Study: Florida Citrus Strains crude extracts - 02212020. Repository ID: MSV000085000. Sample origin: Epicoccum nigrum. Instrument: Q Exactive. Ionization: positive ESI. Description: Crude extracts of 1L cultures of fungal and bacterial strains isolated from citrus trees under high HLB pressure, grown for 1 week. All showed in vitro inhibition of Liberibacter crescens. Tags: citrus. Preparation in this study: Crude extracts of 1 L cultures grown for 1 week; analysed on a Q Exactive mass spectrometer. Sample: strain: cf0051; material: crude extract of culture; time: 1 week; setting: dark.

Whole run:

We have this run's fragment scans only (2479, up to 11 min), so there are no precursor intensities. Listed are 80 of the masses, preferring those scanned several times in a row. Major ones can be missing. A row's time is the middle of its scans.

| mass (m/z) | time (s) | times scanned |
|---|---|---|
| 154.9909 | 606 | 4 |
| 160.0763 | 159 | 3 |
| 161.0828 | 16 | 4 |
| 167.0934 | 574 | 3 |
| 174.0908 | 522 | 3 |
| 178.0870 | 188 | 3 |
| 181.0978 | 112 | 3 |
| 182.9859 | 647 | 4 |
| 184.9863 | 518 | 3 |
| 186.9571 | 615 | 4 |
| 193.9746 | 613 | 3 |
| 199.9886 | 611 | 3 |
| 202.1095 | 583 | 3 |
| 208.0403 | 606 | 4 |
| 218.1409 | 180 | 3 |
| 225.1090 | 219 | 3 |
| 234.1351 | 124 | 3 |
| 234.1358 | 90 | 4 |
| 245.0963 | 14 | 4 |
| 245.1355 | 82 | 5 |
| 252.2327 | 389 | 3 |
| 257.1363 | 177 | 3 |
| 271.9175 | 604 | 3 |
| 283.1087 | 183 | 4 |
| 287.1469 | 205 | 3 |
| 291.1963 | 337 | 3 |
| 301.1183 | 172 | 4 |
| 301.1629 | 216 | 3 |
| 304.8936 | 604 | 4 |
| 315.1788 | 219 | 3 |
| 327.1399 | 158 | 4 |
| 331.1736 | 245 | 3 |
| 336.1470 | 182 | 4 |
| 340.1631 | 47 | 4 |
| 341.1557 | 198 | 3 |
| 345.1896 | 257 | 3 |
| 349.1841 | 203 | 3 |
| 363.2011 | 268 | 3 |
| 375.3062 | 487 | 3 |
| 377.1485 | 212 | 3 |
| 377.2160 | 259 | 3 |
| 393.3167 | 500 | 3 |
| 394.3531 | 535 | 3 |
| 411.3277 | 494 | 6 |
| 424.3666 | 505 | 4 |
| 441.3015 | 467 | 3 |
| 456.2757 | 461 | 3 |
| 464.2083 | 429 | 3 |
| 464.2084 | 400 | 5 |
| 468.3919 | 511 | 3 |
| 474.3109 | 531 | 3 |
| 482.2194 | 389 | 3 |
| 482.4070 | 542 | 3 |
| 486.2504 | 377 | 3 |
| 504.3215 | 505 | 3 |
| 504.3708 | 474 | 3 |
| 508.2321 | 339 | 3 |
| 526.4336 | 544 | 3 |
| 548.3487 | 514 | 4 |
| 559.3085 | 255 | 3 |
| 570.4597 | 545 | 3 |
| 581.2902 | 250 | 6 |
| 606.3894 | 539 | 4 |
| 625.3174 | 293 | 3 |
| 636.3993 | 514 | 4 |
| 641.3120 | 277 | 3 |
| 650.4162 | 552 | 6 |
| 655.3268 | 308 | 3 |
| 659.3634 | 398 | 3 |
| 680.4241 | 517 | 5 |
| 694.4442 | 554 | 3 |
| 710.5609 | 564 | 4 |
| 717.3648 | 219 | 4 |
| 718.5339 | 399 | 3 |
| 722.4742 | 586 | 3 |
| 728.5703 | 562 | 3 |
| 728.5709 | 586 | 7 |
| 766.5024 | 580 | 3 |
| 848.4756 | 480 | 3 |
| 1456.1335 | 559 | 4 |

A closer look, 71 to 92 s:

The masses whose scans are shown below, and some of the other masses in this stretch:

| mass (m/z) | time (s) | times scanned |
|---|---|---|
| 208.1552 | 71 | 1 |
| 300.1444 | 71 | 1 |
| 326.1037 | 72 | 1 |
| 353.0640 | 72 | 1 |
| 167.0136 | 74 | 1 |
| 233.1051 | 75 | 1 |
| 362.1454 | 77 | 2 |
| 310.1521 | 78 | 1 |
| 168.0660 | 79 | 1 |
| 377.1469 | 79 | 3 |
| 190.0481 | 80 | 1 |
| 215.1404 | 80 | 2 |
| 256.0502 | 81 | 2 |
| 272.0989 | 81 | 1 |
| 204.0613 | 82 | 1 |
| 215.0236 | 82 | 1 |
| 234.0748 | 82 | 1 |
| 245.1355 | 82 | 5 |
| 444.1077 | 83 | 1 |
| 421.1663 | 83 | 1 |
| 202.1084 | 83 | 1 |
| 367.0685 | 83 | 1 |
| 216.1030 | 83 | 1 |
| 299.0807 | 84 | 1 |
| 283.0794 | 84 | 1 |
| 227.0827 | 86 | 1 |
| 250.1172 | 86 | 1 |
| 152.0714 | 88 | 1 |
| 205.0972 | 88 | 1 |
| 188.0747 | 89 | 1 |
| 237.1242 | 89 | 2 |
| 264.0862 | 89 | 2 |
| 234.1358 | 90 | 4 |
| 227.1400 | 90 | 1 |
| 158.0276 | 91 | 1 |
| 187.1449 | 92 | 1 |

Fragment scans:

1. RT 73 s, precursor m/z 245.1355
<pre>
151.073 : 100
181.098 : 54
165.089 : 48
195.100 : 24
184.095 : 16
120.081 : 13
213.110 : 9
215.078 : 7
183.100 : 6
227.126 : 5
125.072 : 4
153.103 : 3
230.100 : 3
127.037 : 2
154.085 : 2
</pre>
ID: Tentative composition C8H17N6O3+.
Ranked candidates for C8H16N6O3 [M+H]+:
- 26% COCN(COC)c1nc(N)nc(NCO)n1
- 24% COCNc1nc(NCO)nc(NCOC)n1
- 50% other
Peaks:
- 125.072 = C6H9N2O+
- 165.089 = C6H9N6+
- 195.100 = C7H11N6O+
- 213.110 = C7H13N6O2+ loss of CH4O
- 227.126 = C8H15N6O2+ loss of H2O

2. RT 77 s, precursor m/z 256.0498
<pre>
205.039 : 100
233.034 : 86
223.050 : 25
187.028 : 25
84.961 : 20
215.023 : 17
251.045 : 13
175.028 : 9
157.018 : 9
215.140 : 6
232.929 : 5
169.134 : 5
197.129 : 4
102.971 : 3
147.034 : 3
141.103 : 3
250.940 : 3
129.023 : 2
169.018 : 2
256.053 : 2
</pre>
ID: Reads as metal adduct ion.

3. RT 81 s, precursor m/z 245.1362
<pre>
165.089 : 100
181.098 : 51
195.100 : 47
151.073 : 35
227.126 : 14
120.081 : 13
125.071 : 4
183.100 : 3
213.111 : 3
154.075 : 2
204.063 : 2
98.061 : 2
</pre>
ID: Tentative composition C8H17N6O3+.
Ranked candidates for C8H16N6O3 [M+H]+:
- 26% COCN(COC)c1nc(N)nc(NCO)n1
- 24% COCNc1nc(NCO)nc(NCOC)n1
- 50% other
Peaks:
- 165.089 = C6H9N6+
- 195.100 = C7H11N6O+
- 227.126 = C8H15N6O2+ loss of H2O

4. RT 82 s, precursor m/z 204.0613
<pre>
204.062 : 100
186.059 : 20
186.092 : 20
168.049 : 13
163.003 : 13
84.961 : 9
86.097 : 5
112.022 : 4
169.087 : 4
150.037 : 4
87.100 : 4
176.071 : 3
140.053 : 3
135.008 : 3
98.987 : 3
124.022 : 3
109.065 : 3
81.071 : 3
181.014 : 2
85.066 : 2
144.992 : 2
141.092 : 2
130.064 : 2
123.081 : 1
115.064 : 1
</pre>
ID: Unassigned.

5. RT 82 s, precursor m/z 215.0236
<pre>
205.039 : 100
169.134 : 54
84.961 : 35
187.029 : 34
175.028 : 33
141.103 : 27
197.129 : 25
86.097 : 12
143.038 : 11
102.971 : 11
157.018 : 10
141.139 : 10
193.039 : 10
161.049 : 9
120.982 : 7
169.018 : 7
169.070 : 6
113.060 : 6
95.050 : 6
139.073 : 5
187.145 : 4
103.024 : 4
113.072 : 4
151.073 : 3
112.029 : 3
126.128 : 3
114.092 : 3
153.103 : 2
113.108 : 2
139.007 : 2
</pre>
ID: Reads as metal adduct ion.

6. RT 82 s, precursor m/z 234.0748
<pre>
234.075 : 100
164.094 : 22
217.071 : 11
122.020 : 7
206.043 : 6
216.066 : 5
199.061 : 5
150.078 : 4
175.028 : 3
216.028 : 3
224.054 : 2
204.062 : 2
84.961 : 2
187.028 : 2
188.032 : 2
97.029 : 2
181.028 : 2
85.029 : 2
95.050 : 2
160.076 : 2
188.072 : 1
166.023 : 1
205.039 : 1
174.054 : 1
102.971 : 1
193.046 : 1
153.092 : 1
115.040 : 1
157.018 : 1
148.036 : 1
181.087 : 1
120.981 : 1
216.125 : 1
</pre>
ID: Mass differences fit H2O to 216.066, C2H4 to 206.043. Small ions: 150.078 C6H8N5+, 97.029 C5H5O2+, 95.050 C6H7O+, 85.029 C4H5O2+.

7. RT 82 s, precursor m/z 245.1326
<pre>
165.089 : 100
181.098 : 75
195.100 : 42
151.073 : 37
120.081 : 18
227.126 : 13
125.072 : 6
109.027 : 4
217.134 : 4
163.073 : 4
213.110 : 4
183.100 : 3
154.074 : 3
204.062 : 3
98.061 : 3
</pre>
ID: Small ions: 125.072 C6H9N2O+.

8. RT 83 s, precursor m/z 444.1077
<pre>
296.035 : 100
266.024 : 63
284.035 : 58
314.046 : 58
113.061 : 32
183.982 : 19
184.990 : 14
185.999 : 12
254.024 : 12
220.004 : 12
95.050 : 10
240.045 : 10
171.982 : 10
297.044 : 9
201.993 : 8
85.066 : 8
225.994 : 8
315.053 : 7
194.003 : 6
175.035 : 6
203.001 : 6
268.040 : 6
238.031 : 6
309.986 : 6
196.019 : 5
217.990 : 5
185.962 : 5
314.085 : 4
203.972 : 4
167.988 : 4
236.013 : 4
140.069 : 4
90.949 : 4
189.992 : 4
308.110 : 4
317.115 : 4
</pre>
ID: Small ions: 113.061 C6H9O2+, 95.050 C6H7O+, 85.066 C5H9O+.

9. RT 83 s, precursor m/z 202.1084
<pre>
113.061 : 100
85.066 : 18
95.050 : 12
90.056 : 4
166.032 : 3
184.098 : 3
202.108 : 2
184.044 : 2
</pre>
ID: Ion formula C9H16NO4+; adduct and structure open. Class: Carboxylic acids and derivatives.
Peaks:
- 85.066 = C5H9O+
- 95.050 = C6H7O+
- 113.061 = C6H9O2+ loss of C3H7NO2
- 202.108 = precursor

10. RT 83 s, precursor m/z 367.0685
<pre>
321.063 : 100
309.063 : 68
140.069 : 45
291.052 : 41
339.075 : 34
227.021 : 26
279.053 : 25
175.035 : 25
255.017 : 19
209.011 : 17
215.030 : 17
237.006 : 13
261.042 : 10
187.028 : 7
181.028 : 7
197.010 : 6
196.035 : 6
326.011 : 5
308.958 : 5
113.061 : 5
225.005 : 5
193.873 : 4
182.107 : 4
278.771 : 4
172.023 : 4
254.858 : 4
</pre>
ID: Mass differences fit CO to 339.075, CH2O2 to 321.063.

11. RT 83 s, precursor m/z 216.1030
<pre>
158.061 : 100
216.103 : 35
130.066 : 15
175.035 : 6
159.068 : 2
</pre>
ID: C13H14NO2+; most likely C13H13NO2 as [M+H]+. No structure assigned.
Peaks:
- 130.066 = C9H8N+ loss of C4H6O2
- 158.061 = C10H8NO+ loss of C3H6O
- 216.103 = precursor

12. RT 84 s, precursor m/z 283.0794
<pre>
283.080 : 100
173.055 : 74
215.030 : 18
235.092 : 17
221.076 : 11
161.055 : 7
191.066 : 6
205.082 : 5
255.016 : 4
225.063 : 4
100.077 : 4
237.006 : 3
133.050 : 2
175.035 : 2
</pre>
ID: No annotation.

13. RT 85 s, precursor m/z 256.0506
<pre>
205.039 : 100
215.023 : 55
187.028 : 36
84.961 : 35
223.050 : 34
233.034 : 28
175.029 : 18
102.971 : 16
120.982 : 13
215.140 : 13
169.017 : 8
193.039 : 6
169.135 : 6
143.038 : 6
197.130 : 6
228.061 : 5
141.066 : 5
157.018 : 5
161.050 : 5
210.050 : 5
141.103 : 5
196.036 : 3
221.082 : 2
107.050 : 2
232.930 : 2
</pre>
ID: Reads as metal adduct ion.

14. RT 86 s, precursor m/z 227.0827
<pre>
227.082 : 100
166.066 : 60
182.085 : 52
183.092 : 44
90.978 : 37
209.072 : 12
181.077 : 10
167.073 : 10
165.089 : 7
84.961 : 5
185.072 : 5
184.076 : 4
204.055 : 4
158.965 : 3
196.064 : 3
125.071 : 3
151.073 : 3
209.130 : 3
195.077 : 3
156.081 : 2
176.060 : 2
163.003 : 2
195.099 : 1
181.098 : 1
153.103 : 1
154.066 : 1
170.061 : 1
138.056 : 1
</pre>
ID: C13H11N2O2+; most likely C13H10N2O2 as [M+H]+. No structure assigned. Class: Indoles and derivatives.
Ranked candidates for C13H10N2O2 [M+H]+:
- 14% 3,6-dihydroazepino[4,5-b]indole-9-carboxylic acid, O=C(O)c1ccc2[nH]c3c(c2c1)C=CNC=C3
- 7% Nc1ccc2[nH]c3ccc(C(=O)O)cc3c2c1 (in silico)
- 6% 7-amino-9H-carbazole-2-carboxylic acid, Nc1ccc2c(c1)[nH]c1cc(C(=O)O)ccc12
- 5% 1-amino-9H-carbazole-3-carboxylic acid, Nc1cc(C(=O)O)cc2c1[nH]c1ccccc12
- 68% other
Peaks:
- 166.066 = C12H8N+ loss of CH3NO2
- 167.073 = C12H9N+•
- 181.077 = C12H9N2+ loss of CH2O2
- 182.085 = C12H10N2+•
- 183.092 = C12H11N2+ loss of CO2
- 184.076 = C12H10NO+ loss of HNCO
- 185.072 = C11H9N2O+ loss of C2H2O
- 209.072 = C13H9N2O+ loss of H2O
- 227.082 = precursor

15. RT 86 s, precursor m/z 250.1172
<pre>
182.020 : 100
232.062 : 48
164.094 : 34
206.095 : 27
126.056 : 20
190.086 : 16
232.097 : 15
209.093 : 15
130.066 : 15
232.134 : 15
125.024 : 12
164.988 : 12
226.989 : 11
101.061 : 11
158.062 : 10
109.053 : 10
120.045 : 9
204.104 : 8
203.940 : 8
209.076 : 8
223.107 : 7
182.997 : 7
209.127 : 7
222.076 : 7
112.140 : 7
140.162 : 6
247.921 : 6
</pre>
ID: Small ions: 126.056 C6H8NO2+, 125.024 C6H5O3+, 101.061 C5H9O2+.

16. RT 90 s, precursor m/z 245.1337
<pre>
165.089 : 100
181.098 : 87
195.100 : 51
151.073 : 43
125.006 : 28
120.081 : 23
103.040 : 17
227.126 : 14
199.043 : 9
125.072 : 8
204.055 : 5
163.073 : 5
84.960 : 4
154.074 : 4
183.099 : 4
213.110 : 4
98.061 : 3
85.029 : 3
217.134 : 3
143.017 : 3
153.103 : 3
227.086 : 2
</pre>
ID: Small ions: 125.072 C6H9N2O+.

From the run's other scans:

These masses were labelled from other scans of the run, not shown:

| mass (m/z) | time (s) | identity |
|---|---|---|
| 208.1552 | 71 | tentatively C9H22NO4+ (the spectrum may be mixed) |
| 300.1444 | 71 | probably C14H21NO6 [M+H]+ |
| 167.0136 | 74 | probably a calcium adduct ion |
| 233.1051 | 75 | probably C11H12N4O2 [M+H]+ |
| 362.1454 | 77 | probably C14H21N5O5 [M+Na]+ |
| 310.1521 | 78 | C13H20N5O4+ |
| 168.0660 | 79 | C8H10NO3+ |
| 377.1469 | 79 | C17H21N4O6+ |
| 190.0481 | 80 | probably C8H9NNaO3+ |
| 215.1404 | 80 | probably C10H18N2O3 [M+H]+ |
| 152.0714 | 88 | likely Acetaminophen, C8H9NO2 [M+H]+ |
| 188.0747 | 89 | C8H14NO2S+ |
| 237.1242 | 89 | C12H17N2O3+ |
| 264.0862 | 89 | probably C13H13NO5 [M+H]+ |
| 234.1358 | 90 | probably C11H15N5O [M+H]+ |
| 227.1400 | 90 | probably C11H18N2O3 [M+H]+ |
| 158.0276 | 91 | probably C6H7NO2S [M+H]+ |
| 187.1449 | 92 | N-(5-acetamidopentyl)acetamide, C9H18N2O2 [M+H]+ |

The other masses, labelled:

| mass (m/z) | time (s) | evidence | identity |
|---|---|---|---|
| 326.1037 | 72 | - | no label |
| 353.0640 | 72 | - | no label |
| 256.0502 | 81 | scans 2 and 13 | probably a metal adduct ion |
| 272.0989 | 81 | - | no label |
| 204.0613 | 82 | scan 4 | no label |
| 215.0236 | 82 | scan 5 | probably a metal adduct ion |
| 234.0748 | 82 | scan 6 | no label |
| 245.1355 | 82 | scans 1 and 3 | tentatively C8H17N6O3+ |
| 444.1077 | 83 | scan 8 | no label |
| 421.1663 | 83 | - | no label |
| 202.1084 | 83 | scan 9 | C9H16NO4+ |
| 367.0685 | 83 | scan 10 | no label |
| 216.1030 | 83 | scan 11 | probably C13H13NO2 [M+H]+ |
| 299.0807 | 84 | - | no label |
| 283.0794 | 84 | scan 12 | no label |
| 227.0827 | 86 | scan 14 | probably C13H10N2O2 [M+H]+ |
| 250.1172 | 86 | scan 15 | no label |
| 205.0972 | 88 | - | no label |